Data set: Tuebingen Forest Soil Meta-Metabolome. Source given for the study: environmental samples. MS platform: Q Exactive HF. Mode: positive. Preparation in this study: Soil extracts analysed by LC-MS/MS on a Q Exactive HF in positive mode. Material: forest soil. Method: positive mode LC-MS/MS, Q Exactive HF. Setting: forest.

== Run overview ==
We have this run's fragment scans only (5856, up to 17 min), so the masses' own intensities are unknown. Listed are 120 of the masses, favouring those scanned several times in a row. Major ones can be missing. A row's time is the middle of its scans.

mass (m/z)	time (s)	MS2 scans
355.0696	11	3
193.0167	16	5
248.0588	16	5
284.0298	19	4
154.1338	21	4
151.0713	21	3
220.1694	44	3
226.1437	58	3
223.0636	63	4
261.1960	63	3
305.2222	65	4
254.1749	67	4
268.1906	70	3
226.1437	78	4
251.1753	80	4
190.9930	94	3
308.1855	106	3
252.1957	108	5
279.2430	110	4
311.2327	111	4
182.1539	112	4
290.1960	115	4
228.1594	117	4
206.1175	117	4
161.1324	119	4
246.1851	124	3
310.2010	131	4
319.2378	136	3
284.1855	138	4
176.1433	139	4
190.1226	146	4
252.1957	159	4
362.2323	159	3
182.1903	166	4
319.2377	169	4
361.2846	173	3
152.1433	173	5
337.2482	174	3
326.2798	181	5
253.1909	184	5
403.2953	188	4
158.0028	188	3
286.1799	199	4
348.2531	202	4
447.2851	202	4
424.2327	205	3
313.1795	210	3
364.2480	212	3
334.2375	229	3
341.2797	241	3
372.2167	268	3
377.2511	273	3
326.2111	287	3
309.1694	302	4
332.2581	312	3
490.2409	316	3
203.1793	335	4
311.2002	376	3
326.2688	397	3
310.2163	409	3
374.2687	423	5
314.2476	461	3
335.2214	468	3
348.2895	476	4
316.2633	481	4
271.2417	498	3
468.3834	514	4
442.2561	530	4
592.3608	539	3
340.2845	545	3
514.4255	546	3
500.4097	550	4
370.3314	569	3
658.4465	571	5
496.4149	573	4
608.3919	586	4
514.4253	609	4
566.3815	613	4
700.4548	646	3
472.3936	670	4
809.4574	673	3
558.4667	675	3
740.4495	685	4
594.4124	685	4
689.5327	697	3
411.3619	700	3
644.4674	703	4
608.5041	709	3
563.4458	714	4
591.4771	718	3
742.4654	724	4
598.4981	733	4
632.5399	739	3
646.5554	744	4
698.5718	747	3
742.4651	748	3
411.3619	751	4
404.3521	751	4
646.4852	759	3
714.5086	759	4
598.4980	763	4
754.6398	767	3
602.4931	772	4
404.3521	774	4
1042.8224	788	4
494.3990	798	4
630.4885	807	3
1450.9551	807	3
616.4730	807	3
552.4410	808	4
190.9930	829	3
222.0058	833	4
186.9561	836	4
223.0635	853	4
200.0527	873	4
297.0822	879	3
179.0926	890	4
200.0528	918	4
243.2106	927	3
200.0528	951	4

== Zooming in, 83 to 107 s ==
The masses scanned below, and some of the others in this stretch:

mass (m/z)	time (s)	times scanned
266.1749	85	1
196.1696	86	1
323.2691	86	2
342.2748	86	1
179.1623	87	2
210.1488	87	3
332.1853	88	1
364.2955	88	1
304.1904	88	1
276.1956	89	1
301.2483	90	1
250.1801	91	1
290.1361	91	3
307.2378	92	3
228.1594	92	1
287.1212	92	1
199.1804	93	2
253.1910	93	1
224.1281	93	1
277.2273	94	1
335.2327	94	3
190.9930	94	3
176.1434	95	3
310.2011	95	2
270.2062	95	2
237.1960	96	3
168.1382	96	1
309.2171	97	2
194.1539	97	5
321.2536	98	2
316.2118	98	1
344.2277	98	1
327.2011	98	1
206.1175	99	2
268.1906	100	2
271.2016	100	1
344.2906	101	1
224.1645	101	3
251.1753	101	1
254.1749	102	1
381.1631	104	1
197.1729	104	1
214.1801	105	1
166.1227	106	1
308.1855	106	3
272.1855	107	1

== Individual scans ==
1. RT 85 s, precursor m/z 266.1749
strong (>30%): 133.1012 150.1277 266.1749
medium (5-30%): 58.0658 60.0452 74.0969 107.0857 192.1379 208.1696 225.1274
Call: The ion is C15H24NO3+. Confidence 1.00.
Fragment ions: 107.0857: C8H11+; 150.1277: C10H16N+; 192.1379: C12H18NO+; 208.1696: C13H22NO+; 266.1749: C15H24NO3+ (precursor)

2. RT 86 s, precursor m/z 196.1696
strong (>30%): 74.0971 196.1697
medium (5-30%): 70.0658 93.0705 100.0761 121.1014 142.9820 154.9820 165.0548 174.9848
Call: The ion is C12H22NO+. Confidence 0.97.
Fragment ions: 70.0658: C4H8N+; 74.0971: C4H12N+; 93.0705: C7H9+; 100.0761: C5H10NO+; 196.1697: C12H22NO+ (precursor)

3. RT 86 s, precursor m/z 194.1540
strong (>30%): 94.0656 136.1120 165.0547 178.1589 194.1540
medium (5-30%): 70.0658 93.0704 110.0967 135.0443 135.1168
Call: The ion is C12H20NO+. Confidence 0.91.
Fragment ions: 70.0658: C4H8N+; 93.0704: C7H9+; 94.0656: C6H8N+; 110.0967: C7H12N+; 136.1120: C9H14N+; 194.1540: C12H20NO+ (precursor)

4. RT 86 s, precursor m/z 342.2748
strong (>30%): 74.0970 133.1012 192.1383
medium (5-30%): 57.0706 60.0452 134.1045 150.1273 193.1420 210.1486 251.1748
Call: No confident match or formula.

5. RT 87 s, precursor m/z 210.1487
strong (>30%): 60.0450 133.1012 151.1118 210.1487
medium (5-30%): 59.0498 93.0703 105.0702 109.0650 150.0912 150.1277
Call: The ion is C12H20NO2+. Confidence 1.00.
Fragment ions: 59.0498: C3H7O+; 60.0450: C2H6NO+; 93.0703: C7H9+; 105.0702: C8H9+; 109.0650: C7H9O+; 150.0912: C9H12NO+; 150.1277: C10H16N+; 151.1118: C10H15O+; 210.1487: C12H20NO2+ (precursor)

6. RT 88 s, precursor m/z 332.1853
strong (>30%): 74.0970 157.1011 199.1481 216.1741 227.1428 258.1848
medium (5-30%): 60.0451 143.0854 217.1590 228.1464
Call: The ion is C19H26NO4+. Confidence 0.98.
Fragment ions: 60.0451: C2H6NO+; 74.0970: C4H12N+; 143.0854: C11H11+; 199.1481: C15H19+; 216.1741: C15H22N+; 217.1590: C15H21O+; 227.1428: C16H19O+; 258.1848: C17H24NO+

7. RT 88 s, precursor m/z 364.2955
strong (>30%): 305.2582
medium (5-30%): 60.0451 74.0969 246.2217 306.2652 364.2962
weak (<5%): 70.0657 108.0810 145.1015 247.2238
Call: The ion is C21H38N3O2+. Another ion of the same compound would help confirm this. Confidence 0.91.
Fragment ions: 60.0451: C2H6NO+; 70.0657: C4H8N+; 74.0969: C4H12N+; 108.0810: C7H10N+; 246.2217: C17H28N+; 305.2582: C19H33N2O+; 364.2962: C21H38N3O2+ (precursor)

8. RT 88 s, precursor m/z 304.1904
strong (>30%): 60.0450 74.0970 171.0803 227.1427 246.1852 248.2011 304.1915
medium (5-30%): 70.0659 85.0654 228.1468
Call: Best ion formula, uncertain: C18H26NO3+. Confidence 0.86.
Fragment ions: 60.0450: C2H6NO+; 70.0659: C4H8N+; 74.0970: C4H12N+; 85.0654: C5H9O+; 171.0803: C12H11O+; 227.1427: C16H19O+; 246.1852: C16H24NO+; 248.2011: C16H26NO+; 304.1915: C18H26NO3+ (precursor)

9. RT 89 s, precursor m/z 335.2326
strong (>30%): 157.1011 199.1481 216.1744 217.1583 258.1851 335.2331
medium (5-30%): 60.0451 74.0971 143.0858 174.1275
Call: Best ion formula, uncertain: C19H31N2O3+. Confidence 0.65.
Fragment ions: 60.0451: C2H6NO+; 74.0971: C4H12N+; 143.0858: C11H11+; 174.1275: C12H16N+; 199.1481: C15H19+; 216.1744: C15H22N+; 217.1583: C15H21O+; 258.1851: C17H24NO+; 335.2331: C19H31N2O3+ (precursor)

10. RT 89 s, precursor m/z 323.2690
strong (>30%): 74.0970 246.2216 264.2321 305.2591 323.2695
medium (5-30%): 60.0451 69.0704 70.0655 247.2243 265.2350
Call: The ion is C19H35N2O2+. Confidence 0.94.
Fragment ions: 60.0451: C2H6NO+; 69.0704: C5H9+; 70.0655: C4H8N+; 74.0970: C4H12N+; 246.2216: C17H28N+; 264.2321: C17H30NO+; 305.2591: C19H33N2O+; 323.2695: C19H35N2O2+ (precursor)

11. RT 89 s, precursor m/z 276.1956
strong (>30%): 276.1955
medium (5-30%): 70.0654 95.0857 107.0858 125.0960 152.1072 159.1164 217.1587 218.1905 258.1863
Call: The ion is C17H26NO2+. Confidence 0.96.
Fragment ions: 70.0654: C4H8N+; 95.0857: C7H11+; 107.0858: C8H11+; 125.0960: C8H13O+; 152.1072: C9H14NO+; 217.1587: C15H21O+; 218.1905: C15H24N+; 258.1863: C17H24NO+; 276.1955: C17H26NO2+ (precursor)

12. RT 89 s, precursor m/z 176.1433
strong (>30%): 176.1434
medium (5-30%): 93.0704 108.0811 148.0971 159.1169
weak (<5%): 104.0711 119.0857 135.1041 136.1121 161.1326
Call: The ion is C12H18N+. Confidence 0.99.
Fragment ions: 93.0704: C7H9+; 108.0811: C7H10N+; 119.0857: C9H11+; 135.1041: C9H13N+•; 136.1121: C9H14N+; 176.1434: C12H18N+ (precursor)

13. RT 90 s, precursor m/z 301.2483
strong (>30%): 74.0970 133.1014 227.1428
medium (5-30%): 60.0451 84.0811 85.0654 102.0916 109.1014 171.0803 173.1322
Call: Low-mass fragments fit 109.1014 C8H13+, 102.0916 C5H12NO+, 84.0811 C5H10N+.

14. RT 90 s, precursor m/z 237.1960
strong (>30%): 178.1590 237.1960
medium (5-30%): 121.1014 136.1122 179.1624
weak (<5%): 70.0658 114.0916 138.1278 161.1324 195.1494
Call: Ion C14H25N2O+, likely [M+H]+ of C14H24N2O; structure open. Confidence 0.87.
Fragment ions: 136.1122: C9H14N+; 178.1590: C12H20N+; 237.1960: C14H25N2O+ (precursor)
Structure candidates for C14H24N2O [M+H]+, most likely first: CC(=O)NC1(C)CCC2CC1C(C)=NC2(C)C (0.11); none of these (0.89)

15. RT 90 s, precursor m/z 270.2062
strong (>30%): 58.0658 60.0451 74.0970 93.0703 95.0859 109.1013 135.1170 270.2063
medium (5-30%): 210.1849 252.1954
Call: The ion is C15H28NO3+. Confidence 1.00.
Fragment ions: 93.0703: C7H9+; 95.0859: C7H11+; 109.1013: C8H13+; 210.1849: C13H24NO+; 252.1954: C15H26NO2+; 270.2063: C15H28NO3+ (precursor)

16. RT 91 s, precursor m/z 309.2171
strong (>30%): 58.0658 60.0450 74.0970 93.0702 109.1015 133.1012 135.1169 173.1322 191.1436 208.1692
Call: The ion is C17H29N2O3+. Another ion of the same compound would help confirm this. Confidence 0.97.
Fragment ions: 58.0658: C3H8N+; 60.0450: C2H6NO+; 74.0970: C4H12N+; 93.0702: C7H9+; 109.1015: C8H13+; 191.1436: C13H19O+; 208.1692: C13H22NO+

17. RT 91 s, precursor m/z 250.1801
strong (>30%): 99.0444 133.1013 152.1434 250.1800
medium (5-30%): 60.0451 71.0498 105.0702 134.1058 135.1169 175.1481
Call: The ion is C15H24NO2+. Confidence 0.98.
Fragment ions: 60.0451: C2H6NO+; 71.0498: C4H7O+; 99.0444: C5H7O2+; 105.0702: C8H9+; 152.1434: C10H18N+; 175.1481: C13H19+; 250.1800: C15H24NO2+ (precursor)

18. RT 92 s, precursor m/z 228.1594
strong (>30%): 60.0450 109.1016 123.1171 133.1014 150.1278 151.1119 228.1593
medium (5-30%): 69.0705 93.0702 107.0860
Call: The ion is C12H22NO3+. Confidence 1.00.
Fragment ions: 60.0450: C2H6NO+; 69.0705: C5H9+; 93.0702: C7H9+; 107.0860: C8H11+; 109.1016: C8H13+; 150.1278: C10H16N+; 151.1119: C10H15O+; 228.1593: C12H22NO3+ (precursor)

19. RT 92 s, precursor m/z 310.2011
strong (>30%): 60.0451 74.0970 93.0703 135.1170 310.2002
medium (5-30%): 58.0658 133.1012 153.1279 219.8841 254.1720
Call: The ion is C17H28NO4+. Confidence 0.99.
Fragment ions: 58.0658: C3H8N+; 60.0451: C2H6NO+; 74.0970: C4H12N+; 93.0703: C7H9+; 153.1279: C10H17O+; 310.2002: C17H28NO4+ (precursor)

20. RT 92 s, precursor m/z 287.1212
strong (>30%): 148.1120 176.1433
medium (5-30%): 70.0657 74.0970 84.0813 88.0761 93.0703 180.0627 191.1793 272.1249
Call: Tentative formulas, best first: C16H19N2OS+ 0.90. The first would be C16H18N2OS as [M+H]+. Under C16H19N2OS+: assigned product ions: 148.1120 C10H14N+, 93.0703 C7H9+, 88.0761 C4H10NO+, 84.0813 C5H10N+, 74.0970 C4H12N+, 70.0657 C4H8N+.

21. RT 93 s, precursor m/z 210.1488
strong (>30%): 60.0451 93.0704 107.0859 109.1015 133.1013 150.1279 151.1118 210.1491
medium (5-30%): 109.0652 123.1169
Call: The ion is C12H20NO2+. Confidence 1.00.
Fragment ions: 60.0451: C2H6NO+; 93.0704: C7H9+; 107.0859: C8H11+; 109.0652: C7H9O+; 109.1015: C8H13+; 150.1279: C10H16N+; 151.1118: C10H15O+; 210.1491: C12H20NO2+ (precursor)

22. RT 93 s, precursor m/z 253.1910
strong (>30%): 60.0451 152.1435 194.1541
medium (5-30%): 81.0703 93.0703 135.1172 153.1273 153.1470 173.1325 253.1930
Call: Best ion formula, uncertain: C14H25N2O2+. The call may need more than this one scan. Confidence 0.68.
Fragment ions: 60.0451: C2H6NO+; 81.0703: C6H9+; 93.0703: C7H9+; 152.1435: C10H18N+; 153.1273: C10H17O+; 194.1541: C12H20NO+; 253.1930: C14H25N2O2+ (precursor)
Structure candidates for C14H24N2O2 [M+H]+, most likely first: CC1CC(=O)N(C2CC(C)(C)NC(C)(C)C2)C1=O (0.15); 1-(2,2,6,6-tetramethylpiperidin-4-yl)piperidine-2,6-dione, CC1(C)CC(N2C(=O)CCCC2=O)CC(C)(C)N1 (0.13); none of these (0.72)

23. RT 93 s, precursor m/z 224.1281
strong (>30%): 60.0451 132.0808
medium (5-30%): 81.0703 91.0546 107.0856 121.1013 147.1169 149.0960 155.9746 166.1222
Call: Best ion formula, uncertain: C12H18NO3+. Confidence 0.84.
Fragment ions: 81.0703: C6H9+; 91.0546: C7H7+; 107.0856: C8H11+; 149.0960: C10H13O+; 166.1222: C10H16NO+

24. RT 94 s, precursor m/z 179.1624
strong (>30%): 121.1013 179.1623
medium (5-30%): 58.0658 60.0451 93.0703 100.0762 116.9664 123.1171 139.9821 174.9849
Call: Best ion formula, uncertain: C12H20N+. What was isolated is the M+1 isotope of that ion. Confidence 0.73.

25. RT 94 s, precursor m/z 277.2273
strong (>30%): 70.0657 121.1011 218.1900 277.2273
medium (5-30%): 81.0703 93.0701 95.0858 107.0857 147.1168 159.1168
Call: Tentative formulas, best first: C17H29N2O+ 0.58. The first would be C17H28N2O as [M+H]+. Under C17H29N2O+: peaks explained: 218.1900 C15H24N+, 107.0857 C8H11+, 95.0858 C7H11+, 93.0701 C7H9+, 81.0703 C6H9+, 70.0657 C4H8N+.

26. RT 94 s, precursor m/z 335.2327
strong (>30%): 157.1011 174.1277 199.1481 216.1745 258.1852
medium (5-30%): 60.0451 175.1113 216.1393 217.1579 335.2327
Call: Best ion formula, uncertain: C19H31N2O3+. Confidence 0.65.
Fragment ions: 60.0451: C2H6NO+; 174.1277: C12H16N+; 175.1113: C12H15O+; 199.1481: C15H19+; 216.1393: C14H18NO+; 216.1745: C15H22N+; 217.1579: C15H21O+; 258.1852: C17H24NO+; 335.2327: C19H31N2O3+ (precursor)

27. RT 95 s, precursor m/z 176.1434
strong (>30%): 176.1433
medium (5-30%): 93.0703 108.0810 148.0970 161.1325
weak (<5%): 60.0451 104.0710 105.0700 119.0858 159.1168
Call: The ion is C12H18N+. Confidence 0.99.
Fragment ions: 93.0703: C7H9+; 105.0700: C8H9+; 108.0810: C7H10N+; 119.0858: C9H11+; 176.1433: C12H18N+ (precursor)

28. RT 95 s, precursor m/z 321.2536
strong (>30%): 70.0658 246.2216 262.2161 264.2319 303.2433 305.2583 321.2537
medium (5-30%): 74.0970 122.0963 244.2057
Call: Best ion formula, uncertain: C19H33N2O2+. Confidence 0.65.
Fragment ions: 70.0658: C4H8N+; 74.0970: C4H12N+; 122.0963: C8H12N+; 244.2057: C17H26N+; 246.2216: C17H28N+; 262.2161: C17H28NO+; 264.2319: C17H30NO+; 303.2433: C19H31N2O+; 321.2537: C19H33N2O2+ (precursor)

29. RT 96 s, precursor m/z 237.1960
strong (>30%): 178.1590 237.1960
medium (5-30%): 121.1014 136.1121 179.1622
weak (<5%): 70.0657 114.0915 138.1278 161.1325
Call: Ion C14H25N2O+, likely [M+H]+ of C14H24N2O; structure open. Confidence 0.87.
Fragment ions: 136.1121: C9H14N+; 178.1590: C12H20N+; 237.1960: C14H25N2O+ (precursor)
Structure candidates for C14H24N2O [M+H]+, most likely first: CC(=O)NC1(C)CCC2CC1C(C)=NC2(C)C (0.11); none of these (0.89)

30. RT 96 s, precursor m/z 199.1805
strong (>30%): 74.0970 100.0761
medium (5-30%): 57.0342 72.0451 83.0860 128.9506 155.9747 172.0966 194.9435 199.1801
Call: Ion C11H23N2O+, likely [M+H]+ of C11H22N2O; structure open. Confidence 0.93. Class: Organic carbonic acids and derivatives.
Fragment ions: 57.0342: C3H5O+; 72.0451: C3H6NO+; 74.0970: C4H12N+; 83.0860: C6H11+; 100.0761: C5H10NO+; 199.1801: C11H23N2O+ (precursor)
Structure candidates for C11H22N2O [M+H]+, most likely first: 3-cyclohexyl-1,1-diethylurea, CCN(CC)C(=O)NC1CCCCC1 (0.45); none of these (0.55)

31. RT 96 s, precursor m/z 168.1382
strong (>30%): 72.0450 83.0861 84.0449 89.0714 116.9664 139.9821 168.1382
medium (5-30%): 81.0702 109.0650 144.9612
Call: The ion is C10H18NO+. Confidence 0.97.
Fragment ions: 72.0450: C3H6NO+; 81.0702: C6H9+; 83.0861: C6H11+; 84.0449: C4H6NO+; 109.0650: C7H9O+; 168.1382: C10H18NO+ (precursor)

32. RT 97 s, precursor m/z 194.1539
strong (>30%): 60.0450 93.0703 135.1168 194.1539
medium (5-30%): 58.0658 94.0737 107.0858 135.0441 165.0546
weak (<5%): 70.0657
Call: The ion is C12H20NO+. Confidence 0.99.
Fragment ions: 58.0658: C3H8N+; 60.0450: C2H6NO+; 70.0657: C4H8N+; 93.0703: C7H9+; 107.0858: C8H11+; 194.1539: C12H20NO+ (precursor)

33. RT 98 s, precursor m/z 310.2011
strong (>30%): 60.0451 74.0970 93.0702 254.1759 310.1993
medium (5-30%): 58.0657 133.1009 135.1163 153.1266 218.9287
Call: The ion is C17H28NO4+. Confidence 0.99.
Fragment ions: 58.0657: C3H8N+; 60.0451: C2H6NO+; 74.0970: C4H12N+; 93.0702: C7H9+; 153.1266: C10H17O+; 254.1759: C14H24NO3+; 310.1993: C17H28NO4+ (precursor)

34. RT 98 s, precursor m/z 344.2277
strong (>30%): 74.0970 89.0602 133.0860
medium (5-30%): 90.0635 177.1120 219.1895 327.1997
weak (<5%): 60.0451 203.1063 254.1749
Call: The ion is C14H34NO8+. Confidence 1.00. Class: Organooxygen compounds.
Fragment ions: 89.0602: C4H9O2+; 177.1120: C8H17O4+

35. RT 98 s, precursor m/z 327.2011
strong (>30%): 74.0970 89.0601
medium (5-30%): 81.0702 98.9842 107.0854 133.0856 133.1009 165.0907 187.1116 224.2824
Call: heptaethylene glycol, OCCOCCOCCOCCOCCOCCOCCO; C14H30O8, [M+H]+. No standard was run. Confidence 0.92.
Fragment ions: 81.0702: C6H9+; 89.0601: C4H9O2+ from *CCOCCO; 107.0854: C8H11+; 165.0907: C10H13O2+
Structure candidates for C14H30O8 [M+H]+, most likely first: heptaethylene glycol, OCCOCCOCCOCCOCCOCCOCCO (0.92); none of these (0.08)

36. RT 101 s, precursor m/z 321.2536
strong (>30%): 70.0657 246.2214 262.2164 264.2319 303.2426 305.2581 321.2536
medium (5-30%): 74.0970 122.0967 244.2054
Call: Best ion formula, uncertain: C19H33N2O2+. Confidence 0.65.
Fragment ions: 70.0657: C4H8N+; 74.0970: C4H12N+; 122.0967: C8H12N+; 244.2054: C17H26N+; 246.2214: C17H28N+; 262.2164: C17H28NO+; 264.2319: C17H30NO+; 303.2426: C19H31N2O+; 321.2536: C19H33N2O2+ (precursor)

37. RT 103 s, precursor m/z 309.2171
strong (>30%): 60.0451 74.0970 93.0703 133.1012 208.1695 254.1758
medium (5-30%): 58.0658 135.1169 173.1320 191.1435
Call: The ion is C17H29N2O3+. Another ion of the same compound would help confirm this. Confidence 0.96.
Fragment ions: 58.0658: C3H8N+; 60.0451: C2H6NO+; 74.0970: C4H12N+; 93.0703: C7H9+; 191.1435: C13H19O+; 208.1695: C13H22NO+; 254.1758: C14H24NO3+

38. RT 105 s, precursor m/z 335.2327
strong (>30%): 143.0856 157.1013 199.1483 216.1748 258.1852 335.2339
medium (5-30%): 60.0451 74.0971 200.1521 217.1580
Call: Best ion formula, uncertain: C19H31N2O3+. Confidence 0.65.
Fragment ions: 60.0451: C2H6NO+; 74.0971: C4H12N+; 143.0856: C11H11+; 199.1483: C15H19+; 216.1748: C15H22N+; 217.1580: C15H21O+; 258.1852: C17H24NO+; 335.2339: C19H31N2O3+ (precursor)

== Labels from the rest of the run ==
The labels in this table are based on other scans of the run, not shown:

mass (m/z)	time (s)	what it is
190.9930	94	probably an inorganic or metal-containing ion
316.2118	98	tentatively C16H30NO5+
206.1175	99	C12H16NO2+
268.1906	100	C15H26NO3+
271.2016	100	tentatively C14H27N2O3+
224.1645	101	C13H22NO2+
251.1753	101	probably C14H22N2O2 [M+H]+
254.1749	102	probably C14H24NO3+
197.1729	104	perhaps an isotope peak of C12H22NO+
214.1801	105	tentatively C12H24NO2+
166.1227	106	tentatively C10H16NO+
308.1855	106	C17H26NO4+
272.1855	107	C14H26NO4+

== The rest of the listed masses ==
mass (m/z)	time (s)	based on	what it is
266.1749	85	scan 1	C15H24NO3+
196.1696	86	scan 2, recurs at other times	C12H22NO+ (perhaps background, or a peak's tail)
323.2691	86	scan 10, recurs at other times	C19H35N2O2+ (perhaps background, or a peak's tail)
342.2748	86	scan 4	unassigned
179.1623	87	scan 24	perhaps an isotope peak of C12H20N+
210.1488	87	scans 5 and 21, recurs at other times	C12H20NO2+ (perhaps background, or a peak's tail)
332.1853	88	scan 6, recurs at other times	C19H26NO4+ (perhaps background, or a peak's tail)
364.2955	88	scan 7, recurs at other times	probably C21H38N3O2+ (perhaps background, or a peak's tail)
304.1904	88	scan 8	tentatively C18H26NO3+
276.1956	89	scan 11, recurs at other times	C17H26NO2+ (perhaps background, or a peak's tail)
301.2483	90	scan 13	unassigned
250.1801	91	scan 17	C15H24NO2+
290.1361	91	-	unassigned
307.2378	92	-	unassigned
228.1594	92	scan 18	C12H22NO3+
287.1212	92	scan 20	unassigned
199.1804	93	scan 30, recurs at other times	probably C11H22N2O [M+H]+ (perhaps background, or a peak's tail)
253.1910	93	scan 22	tentatively C14H25N2O2+
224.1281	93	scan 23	tentatively C12H18NO3+
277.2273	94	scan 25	unassigned
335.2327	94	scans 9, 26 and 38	tentatively C19H31N2O3+
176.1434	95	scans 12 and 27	C12H18N+
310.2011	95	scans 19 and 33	C17H28NO4+
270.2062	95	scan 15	C15H28NO3+
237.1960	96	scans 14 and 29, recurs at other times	probably C14H24N2O [M+H]+ (perhaps background, or a peak's tail)
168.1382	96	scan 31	C10H18NO+
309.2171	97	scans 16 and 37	probably C17H29N2O3+
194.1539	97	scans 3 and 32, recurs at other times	C12H20NO+ (perhaps background, or a peak's tail)
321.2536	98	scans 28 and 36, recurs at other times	tentatively C19H33N2O2+ (perhaps background, or a peak's tail)
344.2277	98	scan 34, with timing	probably [M+NH4]+ of the molecule that gives 327.2011 (heptaethylene glycol), usually a lab contaminant
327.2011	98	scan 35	heptaethylene glycol, C14H30O8 [M+H]+, usually a lab contaminant
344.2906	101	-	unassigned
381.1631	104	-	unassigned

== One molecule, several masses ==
- At 98 s, 2 masses probably come from one molecule, heptaethylene glycol (C14H30O8), usually a lab contaminant: 327.2011 [M+H]+ and 344.2277 [M+NH4]+.